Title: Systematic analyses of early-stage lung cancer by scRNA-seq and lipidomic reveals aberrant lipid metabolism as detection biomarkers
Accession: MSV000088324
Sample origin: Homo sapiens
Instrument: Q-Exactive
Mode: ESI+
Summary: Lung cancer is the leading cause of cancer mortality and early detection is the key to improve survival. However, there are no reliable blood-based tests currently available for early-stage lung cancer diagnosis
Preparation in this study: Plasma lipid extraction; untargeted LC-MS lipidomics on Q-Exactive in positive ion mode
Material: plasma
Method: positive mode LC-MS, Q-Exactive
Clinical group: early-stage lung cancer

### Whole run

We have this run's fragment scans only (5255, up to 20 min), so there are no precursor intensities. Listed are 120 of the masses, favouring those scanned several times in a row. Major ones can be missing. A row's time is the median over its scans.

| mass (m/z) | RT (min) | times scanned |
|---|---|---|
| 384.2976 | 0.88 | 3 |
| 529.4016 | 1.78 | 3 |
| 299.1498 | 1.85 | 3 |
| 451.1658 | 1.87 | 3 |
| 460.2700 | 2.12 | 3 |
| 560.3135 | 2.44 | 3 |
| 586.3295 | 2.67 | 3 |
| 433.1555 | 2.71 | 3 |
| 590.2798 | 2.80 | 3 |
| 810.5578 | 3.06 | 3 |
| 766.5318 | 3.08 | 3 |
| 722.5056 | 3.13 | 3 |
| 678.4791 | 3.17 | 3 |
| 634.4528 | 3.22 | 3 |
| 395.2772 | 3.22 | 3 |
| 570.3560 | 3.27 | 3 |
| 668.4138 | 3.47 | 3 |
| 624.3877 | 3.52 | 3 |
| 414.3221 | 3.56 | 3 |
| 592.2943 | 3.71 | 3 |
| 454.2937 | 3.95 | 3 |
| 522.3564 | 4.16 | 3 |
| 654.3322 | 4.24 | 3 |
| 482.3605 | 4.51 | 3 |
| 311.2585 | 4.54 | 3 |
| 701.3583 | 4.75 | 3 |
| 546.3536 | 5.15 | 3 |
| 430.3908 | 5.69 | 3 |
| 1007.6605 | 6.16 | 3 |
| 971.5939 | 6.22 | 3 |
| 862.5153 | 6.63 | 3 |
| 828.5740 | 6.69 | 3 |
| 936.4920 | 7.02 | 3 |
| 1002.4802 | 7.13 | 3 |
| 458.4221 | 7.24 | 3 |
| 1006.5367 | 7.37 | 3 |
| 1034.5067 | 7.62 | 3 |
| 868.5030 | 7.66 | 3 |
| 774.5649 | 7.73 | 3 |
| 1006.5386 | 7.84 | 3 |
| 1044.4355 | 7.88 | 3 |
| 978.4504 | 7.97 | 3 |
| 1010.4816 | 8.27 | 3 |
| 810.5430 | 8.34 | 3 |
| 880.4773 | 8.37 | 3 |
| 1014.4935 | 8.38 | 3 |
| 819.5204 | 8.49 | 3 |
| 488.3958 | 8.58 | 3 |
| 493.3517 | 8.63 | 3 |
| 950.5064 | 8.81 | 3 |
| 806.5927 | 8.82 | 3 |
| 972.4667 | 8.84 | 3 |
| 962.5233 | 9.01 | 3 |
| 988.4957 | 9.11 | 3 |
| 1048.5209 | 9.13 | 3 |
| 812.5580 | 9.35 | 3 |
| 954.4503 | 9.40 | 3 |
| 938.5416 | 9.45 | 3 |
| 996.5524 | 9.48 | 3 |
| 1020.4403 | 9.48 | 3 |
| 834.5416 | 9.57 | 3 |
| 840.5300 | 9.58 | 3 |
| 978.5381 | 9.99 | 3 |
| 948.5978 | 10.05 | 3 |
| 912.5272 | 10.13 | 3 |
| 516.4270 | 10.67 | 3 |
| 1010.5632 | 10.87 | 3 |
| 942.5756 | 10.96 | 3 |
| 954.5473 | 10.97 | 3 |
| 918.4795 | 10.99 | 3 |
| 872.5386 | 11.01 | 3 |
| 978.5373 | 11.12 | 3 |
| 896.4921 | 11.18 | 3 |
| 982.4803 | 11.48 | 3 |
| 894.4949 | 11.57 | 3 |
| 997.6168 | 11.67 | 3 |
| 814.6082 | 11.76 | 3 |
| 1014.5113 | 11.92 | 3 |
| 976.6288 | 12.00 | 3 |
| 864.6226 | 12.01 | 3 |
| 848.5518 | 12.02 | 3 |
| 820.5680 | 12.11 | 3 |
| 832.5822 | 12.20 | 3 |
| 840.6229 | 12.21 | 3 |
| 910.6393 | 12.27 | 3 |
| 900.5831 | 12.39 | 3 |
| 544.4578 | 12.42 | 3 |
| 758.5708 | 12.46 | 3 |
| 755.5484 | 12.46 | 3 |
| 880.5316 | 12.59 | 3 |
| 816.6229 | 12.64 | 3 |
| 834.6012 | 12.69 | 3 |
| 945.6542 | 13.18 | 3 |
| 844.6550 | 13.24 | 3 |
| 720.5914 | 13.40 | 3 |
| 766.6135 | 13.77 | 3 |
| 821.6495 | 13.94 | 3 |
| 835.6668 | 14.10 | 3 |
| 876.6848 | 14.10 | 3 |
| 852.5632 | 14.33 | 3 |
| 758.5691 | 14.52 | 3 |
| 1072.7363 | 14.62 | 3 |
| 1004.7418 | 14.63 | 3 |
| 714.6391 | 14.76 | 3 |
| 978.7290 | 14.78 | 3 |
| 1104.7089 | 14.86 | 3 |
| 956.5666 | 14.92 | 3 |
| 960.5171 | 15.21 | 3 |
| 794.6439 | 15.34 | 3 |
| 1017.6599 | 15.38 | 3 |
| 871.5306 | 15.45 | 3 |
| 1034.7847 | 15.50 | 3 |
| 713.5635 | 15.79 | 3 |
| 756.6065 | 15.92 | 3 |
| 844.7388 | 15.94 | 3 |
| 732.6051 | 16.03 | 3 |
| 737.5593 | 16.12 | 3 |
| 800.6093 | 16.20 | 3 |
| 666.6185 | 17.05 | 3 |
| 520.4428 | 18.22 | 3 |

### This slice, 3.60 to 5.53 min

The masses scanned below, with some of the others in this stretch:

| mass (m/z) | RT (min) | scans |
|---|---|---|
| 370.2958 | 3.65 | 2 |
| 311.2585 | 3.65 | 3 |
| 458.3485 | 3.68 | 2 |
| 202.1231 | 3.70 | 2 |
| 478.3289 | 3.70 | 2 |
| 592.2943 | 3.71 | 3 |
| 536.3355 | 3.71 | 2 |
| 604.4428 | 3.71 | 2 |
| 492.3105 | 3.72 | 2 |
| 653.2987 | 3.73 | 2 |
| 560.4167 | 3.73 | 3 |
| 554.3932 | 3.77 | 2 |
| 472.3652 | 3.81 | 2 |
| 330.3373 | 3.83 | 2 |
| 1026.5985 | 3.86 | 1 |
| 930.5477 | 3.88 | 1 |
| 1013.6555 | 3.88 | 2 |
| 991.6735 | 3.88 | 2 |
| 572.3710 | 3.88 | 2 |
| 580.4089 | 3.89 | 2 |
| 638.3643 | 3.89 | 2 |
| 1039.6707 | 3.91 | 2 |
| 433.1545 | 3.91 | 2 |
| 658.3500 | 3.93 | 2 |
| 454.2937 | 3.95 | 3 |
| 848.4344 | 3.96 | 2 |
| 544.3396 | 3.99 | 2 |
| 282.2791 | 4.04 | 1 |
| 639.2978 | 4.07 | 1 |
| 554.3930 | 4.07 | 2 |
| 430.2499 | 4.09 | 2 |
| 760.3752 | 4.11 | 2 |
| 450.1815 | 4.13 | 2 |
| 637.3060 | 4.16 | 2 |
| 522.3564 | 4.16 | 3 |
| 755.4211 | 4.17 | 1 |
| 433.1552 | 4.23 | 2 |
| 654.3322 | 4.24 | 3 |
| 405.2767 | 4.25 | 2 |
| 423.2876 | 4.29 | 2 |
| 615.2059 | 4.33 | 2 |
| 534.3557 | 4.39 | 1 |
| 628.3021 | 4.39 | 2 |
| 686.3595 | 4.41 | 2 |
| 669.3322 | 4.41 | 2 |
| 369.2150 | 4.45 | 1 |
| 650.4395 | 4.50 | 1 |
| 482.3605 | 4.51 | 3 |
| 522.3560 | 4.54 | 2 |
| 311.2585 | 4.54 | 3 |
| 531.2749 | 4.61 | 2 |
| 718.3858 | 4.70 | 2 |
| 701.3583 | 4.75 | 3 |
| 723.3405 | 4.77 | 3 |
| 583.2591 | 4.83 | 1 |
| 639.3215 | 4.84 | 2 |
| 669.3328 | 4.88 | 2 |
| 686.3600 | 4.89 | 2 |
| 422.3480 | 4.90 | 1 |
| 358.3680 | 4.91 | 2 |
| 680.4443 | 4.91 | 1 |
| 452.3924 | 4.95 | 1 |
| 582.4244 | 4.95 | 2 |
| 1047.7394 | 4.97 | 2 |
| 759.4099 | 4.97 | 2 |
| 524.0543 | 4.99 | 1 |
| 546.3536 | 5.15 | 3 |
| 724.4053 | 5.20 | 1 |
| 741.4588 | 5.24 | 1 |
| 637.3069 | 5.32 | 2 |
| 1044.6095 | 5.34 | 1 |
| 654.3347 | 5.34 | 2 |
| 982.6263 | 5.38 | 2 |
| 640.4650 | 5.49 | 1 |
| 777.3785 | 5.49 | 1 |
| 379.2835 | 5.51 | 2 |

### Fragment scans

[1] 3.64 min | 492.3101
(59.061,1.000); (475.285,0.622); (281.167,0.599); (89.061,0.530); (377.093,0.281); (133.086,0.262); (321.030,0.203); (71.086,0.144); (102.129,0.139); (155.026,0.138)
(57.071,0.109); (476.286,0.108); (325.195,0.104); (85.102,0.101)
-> Precursor loses NH3 to 475.285. Best ion formula, uncertain: C25H47ClNO6+. Some main peaks are unassigned, so the spectrum may be mixed.

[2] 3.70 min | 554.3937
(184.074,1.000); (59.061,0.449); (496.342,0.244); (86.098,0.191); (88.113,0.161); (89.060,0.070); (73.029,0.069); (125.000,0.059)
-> Best ion formula, uncertain: C26H57N3O7P+. A better scan would help confirm this.

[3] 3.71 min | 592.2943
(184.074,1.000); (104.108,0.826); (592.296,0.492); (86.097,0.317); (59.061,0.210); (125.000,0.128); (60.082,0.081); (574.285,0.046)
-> Small ions: 104.108 C5H14NO+, 86.097 C5H12N+, 60.082 C3H10N+, 59.061 C2H7N2+. Possible markers: 104.108 (choline).

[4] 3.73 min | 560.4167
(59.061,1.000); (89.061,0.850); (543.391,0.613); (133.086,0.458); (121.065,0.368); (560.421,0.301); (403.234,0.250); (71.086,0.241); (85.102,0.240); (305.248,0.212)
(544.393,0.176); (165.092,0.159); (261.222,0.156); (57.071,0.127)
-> Precursor loses NH3 to 543.391. C30H58NO8+; most likely C30H54O8 as [M+NH4]+. No structure assigned.

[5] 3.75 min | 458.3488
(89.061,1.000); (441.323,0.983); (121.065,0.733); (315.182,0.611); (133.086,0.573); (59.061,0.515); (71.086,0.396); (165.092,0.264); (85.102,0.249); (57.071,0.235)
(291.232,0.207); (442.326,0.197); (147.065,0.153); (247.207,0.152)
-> Precursor loses NH3 to 441.323. Fragment formulas: 441.323 C25H45O6+, 315.182 C16H27O6+, 121.065 C8H9O+, 71.086 C5H11+. C25H48NO6+; most likely C25H44O6 as [M+NH4]+. No structure assigned. Likely class: Benzene and substituted derivatives.
Structure candidates for C25H44O6 [M+NH4]+, most likely first: CCCCCCC(C)(C)c1ccc(OCCOCCOCCOCCOCCO)cc1: 28% | CCCCCCCCCc1ccc(OCCOCCOCCOCCOCCO)cc1: 14% | none of these: 58%

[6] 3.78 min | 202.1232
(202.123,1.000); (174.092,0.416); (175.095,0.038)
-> Precursor loses C2H4 to 174.092. [M+H]+ of C13H15NO; best candidate, uncertain: 6-ethoxy-2,4-dimethylquinoline, CCOc1ccc2nc(C)cc(C)c2c1. Likely class: Quinolines and derivatives.
Structure candidates for C13H15NO [M+H]+, most likely first: 6-ethoxy-2,4-dimethylquinoline, CCOc1ccc2nc(C)cc(C)c2c1: 67% | none of these: 33%

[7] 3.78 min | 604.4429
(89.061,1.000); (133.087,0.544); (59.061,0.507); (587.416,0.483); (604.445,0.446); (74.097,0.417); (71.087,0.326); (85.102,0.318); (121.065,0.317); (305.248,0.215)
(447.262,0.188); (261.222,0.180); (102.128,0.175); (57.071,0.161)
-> Assigned product ions: 587.416 C32H59O9+, 71.087 C5H11+. Best ion formula, uncertain: C32H62NO9+.

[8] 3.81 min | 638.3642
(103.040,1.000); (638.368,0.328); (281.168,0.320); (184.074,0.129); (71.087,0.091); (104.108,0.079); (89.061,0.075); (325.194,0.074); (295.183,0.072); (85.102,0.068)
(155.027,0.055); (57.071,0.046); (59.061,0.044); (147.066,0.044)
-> Best ion formula, uncertain: C31H57ClNO10+.
Structure candidates for C31H53ClO10 [M+NH4]+, most likely first: CCCCCCCCCc1ccc(OCCOCCOCCOCCOCCOCCOCCOCC(=O)O)c(Cl)c1 (in silico): 19% | none of these: 81%

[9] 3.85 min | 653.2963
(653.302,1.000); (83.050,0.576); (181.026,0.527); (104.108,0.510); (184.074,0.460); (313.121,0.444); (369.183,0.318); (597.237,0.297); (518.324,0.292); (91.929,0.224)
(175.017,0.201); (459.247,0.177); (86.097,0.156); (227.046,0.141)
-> Precursor loses C4H8 to 597.237. Small ions: 104.108 C5H14NO+, 86.097 C5H12N+. Possible markers: 104.108 (choline).

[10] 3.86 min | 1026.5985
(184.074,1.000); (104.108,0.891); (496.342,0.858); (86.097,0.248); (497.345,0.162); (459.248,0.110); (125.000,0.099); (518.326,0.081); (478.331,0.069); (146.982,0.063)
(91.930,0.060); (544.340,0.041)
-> Small ions: 104.108 C5H14NO+, 86.097 C5H12N+. Possible markers: 104.108 (choline).

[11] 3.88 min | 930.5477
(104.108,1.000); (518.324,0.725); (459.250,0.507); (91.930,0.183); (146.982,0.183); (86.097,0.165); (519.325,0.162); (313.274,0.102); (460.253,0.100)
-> Small ions: 104.108 C5H14NO+, 86.097 C5H12N+. Possible markers: 104.108 (choline), 86.097 (leucine or isoleucine immonium).

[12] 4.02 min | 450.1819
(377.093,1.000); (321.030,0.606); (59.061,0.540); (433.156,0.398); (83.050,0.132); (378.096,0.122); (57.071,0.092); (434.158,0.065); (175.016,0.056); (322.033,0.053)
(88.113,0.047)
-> Precursor loses NH3 to 433.156. Small ions: 59.061 C2H7N2+, 57.071 C4H9+. Formula candidates: C20H28N5O5S+, score 0.17.

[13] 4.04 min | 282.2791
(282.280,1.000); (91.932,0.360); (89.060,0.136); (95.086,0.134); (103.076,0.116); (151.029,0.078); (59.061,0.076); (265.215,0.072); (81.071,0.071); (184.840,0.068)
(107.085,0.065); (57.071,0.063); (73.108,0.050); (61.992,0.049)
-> Best ion formula, uncertain: C18H36NO+. A better scan would help confirm this.

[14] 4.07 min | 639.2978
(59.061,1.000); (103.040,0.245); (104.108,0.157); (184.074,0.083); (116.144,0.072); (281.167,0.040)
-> Small ions: 116.144 C7H18N+, 104.108 C5H14NO+, 103.040 C4H7O3+, 59.061 C2H7N2+. Possible markers: 104.108 (choline).

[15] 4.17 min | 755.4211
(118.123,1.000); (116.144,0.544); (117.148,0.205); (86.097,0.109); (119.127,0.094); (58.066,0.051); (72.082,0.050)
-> Small ions: 118.123 C6H16NO+, 116.144 C7H18N+, 86.097 C5H12N+, 58.066 C3H8N+.

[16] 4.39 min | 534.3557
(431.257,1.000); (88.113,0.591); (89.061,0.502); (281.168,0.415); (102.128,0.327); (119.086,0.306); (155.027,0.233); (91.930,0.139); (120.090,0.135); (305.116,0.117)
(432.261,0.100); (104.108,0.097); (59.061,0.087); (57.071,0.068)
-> Small ions: 119.086 C9H11+, 104.108 C5H14NO+, 102.128 C6H16N+, 89.061 C4H9O2+, 88.113 C5H14N+. Possible markers: 89.061 (polyethylene glycol unit). Formula candidates: C29H48N3O6+, score 0.18.

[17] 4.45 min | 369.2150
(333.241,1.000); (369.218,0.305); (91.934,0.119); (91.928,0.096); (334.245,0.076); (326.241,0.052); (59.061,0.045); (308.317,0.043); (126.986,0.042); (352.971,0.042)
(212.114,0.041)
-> Precursor loses HCl to 333.241. C19H35ClNaO3+; most likely C19H35ClO3 as [M+Na]+. No structure assigned. A better scan would help confirm this.

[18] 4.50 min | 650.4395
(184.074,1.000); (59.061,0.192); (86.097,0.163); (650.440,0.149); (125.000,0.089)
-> Tentatively the lipid PC 25:1;O (C33H65NO9P, [M]+).

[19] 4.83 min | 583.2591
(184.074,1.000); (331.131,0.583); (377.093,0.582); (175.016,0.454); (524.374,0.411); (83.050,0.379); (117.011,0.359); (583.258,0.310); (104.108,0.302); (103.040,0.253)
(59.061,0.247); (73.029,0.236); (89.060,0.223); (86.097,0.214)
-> Small ions: 104.108 C5H14NO+, 103.040 C4H7O3+, 83.050 C5H7O+, 73.029 C3H5O2+, 59.061 C2H7N2+. Possible markers: 104.108 (choline).

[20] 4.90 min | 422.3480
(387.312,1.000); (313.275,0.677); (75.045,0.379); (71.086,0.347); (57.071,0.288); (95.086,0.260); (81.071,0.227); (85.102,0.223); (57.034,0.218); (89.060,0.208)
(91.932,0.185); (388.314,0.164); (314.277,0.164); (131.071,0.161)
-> Precursor loses H2O + NH3 to 387.312. [M+NH4]+ of C22H44O6; a weak lead is [3-(2,3-dihydroxypropoxy)-2-hydroxypropyl] hexadecanoate, CCCCCCCCCCCCCCCC(=O)OCC(O)COCC(O)CO or something close to it. Likely class: Glycerolipids.
Structure candidates for C22H44O6 [M+NH4]+, most likely first: [3-(2,3-dihydroxypropoxy)-2-hydroxypropyl] hexadecanoate, CCCCCCCCCCCCCCCC(=O)OCC(O)COCC(O)CO: 42% | CC(C)CCCCCCCCCCCCC(=O)OCC(O)COCC(O)CO: 5% | CCCCCCCCCCCCCCCC(=O)OC(CO)COCC(O)CO (in silico): 5% | [2-(2,3-dihydroxypropoxy)-3-hydroxypropyl] hexadecanoate, CCCCCCCCCCCCCCCC(=O)OCC(CO)OCC(O)CO: 4% | none of these: 44%

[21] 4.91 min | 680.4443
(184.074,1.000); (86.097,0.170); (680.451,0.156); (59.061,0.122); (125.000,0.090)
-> Small ions: 86.097 C5H12N+, 59.061 C2H7N2+.

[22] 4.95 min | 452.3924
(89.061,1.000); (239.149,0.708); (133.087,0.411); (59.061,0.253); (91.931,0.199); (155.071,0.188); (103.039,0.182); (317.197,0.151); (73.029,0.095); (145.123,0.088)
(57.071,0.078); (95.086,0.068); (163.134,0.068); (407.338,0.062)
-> Fragment formulas: 239.149 C10H23O6+, 155.071 C8H11O3+, 145.123 C8H17O2+, 103.039 C4H7O3+, 73.029 C3H5O2+, 57.071 C4H9+. [M+NH4]+ of C24H50O6; a weak lead is CCCCCCCCCCCCCCOCCOCCOCCOCCOCCO or something close to it. Likely class: Organooxygen compounds.

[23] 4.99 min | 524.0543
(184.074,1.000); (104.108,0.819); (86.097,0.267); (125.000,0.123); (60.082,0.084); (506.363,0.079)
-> Small ions: 104.108 C5H14NO+, 86.097 C5H12N+, 60.082 C3H10N+. Possible markers: 104.108 (choline). Formula candidates: C20H24BrNNaO9+, score 0.13.

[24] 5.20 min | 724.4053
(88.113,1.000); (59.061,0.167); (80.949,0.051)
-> Small ions: 88.113 C5H14N+, 59.061 C2H7N2+.

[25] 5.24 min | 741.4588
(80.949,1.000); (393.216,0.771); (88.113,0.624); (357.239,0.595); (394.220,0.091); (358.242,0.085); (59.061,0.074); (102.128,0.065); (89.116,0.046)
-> Small ions: 102.128 C6H16N+, 88.113 C5H14N+, 59.061 C2H7N2+.

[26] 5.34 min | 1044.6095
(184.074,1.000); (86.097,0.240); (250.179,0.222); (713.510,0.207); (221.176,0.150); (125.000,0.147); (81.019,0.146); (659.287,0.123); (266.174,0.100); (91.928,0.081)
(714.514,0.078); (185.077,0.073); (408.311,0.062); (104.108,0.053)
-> Small ions: 104.108 C5H14NO+, 86.097 C5H12N+.

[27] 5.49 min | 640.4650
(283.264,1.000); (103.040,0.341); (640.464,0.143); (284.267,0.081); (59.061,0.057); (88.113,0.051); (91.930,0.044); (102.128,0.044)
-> Small ions: 103.040 C4H7O3+, 88.113 C5H14N+, 59.061 C2H7N2+. Formula candidates: C33H62N5O7+, score 0.09.

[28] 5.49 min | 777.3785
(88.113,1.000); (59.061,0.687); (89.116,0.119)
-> Small ions: 88.113 C5H14N+, 59.061 C2H7N2+.

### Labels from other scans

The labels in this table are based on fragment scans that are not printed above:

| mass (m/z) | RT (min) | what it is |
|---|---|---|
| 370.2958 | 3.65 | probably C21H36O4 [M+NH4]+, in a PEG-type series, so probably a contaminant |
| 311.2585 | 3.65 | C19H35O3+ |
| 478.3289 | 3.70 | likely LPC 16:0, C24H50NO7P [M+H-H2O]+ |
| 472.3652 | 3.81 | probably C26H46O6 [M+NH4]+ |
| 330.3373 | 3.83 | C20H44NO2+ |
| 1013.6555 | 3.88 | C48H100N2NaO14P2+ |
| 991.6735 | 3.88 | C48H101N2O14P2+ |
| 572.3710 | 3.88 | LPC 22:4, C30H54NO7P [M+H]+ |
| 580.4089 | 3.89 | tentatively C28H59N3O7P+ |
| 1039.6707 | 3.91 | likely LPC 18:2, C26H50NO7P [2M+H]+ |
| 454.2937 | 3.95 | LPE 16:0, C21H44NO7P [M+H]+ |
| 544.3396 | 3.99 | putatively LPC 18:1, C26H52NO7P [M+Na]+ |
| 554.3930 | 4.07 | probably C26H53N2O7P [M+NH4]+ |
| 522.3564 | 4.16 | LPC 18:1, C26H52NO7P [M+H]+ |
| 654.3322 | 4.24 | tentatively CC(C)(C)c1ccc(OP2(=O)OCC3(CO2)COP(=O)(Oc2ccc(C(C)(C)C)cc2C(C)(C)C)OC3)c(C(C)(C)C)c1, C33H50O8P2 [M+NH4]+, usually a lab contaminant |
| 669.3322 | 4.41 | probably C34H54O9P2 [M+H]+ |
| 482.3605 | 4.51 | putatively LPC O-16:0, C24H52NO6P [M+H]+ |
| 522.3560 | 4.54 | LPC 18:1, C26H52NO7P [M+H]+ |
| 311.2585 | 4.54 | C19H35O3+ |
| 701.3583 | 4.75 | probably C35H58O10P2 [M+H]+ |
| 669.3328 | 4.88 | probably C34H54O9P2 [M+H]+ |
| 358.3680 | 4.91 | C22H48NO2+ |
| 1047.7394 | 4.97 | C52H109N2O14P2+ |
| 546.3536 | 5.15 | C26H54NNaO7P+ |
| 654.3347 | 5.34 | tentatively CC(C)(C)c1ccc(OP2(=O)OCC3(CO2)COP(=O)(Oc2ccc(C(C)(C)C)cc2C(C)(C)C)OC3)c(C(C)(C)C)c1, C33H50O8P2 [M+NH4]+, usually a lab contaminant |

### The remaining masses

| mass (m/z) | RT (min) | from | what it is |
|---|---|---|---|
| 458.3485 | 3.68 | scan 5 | probably C25H44O6 [M+NH4]+, in a PEG-type series, so probably a contaminant |
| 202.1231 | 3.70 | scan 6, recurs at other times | tentatively 6-ethoxy-2,4-dimethylquinoline, C13H15NO [M+H]+ (perhaps background, or a peak's tail) |
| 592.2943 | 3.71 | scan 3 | unknown |
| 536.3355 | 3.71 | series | likely a PEG-type polymer or detergent, in a series with steps of C2H4O |
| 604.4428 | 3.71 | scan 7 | tentatively C32H62NO9+ |
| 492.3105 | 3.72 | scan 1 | tentatively C25H47ClNO6+ (the spectrum may be mixed), in a PEG-type series, so probably a contaminant |
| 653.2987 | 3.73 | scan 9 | unknown |
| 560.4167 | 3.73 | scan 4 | probably C30H54O8 [M+NH4]+ |
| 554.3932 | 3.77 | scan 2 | tentatively C26H57N3O7P+ |
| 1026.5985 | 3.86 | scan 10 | unknown |
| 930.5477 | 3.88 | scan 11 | unknown |
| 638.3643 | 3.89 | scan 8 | tentatively C31H57ClNO10+ |
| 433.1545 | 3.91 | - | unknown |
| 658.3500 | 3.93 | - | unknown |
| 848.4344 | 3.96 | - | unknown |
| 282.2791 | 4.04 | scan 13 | tentatively C18H36NO+ |
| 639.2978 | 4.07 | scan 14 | unknown |
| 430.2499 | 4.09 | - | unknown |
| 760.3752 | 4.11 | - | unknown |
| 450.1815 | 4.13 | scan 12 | unknown |
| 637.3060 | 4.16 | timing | probably [M+H]+ of the molecule that gives 654.3322 (C33H50O8P2), usually a lab contaminant |
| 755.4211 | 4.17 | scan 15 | unknown |
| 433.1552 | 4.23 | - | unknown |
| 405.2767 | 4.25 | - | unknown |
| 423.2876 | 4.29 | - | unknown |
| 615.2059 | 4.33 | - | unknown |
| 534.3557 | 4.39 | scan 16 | unknown |
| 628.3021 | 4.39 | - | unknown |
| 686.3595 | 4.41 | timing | probably [M+NH4]+ of the molecule that gives 669.3322 (C34H54O9P2) |
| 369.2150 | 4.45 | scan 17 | probably C19H35ClO3 [M+Na]+ |
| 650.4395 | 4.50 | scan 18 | tentatively PC 25:1;O, C33H65NO9P [M]+ |
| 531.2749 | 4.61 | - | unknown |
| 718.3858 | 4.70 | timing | probably [M+NH4]+ of the molecule that gives 701.3583 (C35H58O10P2) |
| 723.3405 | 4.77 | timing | probably [M+Na]+ of the molecule that gives 701.3583 (C35H58O10P2) |
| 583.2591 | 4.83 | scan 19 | unknown |
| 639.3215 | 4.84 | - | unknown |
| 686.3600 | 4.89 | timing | probably [M+NH4]+ of the molecule that gives 669.3328 (C34H54O9P2) |
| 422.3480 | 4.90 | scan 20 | tentatively [3-(2,3-dihydroxypropoxy)-2-hydroxypropyl] hexadecanoate or an isomer, C22H44O6 [M+NH4]+, usually a lab contaminant |
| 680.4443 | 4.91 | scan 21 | unknown |
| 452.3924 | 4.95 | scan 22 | tentatively CCCCCCCCCCCCCCOCCOCCOCCOCCOCCO or an isomer, C24H50O6 [M+NH4]+, usually a lab contaminant |
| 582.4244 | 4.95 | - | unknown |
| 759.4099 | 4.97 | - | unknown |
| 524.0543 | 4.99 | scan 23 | unknown |
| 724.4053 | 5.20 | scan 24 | unknown |
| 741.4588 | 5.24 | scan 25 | unknown |
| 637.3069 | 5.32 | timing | probably [M+H]+ of the molecule that gives 654.3347 (C33H50O8P2), usually a lab contaminant |
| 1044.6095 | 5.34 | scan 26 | unknown |
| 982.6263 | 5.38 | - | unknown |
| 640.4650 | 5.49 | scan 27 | unknown |
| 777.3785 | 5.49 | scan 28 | unknown |
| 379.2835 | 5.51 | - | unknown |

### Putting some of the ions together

- At 4.24 min, 2 masses probably come from one molecule, tentatively CC(C)(C)c1ccc(OP2(=O)OCC3(CO2)COP(=O)(Oc2ccc(C(C)(C)C)cc2C(C)(C)C)OC3)c(C(C)(C)C)c1 (C33H50O8P2), usually a lab contaminant: 654.3322 [M+NH4]+ and 637.3060 [M+H]+.
- At 4.41 min, 2 masses probably come from one molecule, C34H54O9P2: 669.3322 [M+H]+ and 686.3595 [M+NH4]+.
- At 4.75 min, 3 masses probably come from one molecule, C35H58O10P2: 701.3583 [M+H]+, 723.3405 [M+Na]+ and 718.3858 [M+NH4]+.
- At 4.88 min, 2 masses probably come from one molecule, C34H54O9P2: 669.3328 [M+H]+ and 686.3600 [M+NH4]+.
- At 5.34 min, 2 masses probably come from one molecule, tentatively CC(C)(C)c1ccc(OP2(=O)OCC3(CO2)COP(=O)(Oc2ccc(C(C)(C)C)cc2C(C)(C)C)OC3)c(C(C)(C)C)c1 (C33H50O8P2), usually a lab contaminant: 654.3347 [M+NH4]+ and 637.3069 [M+H]+.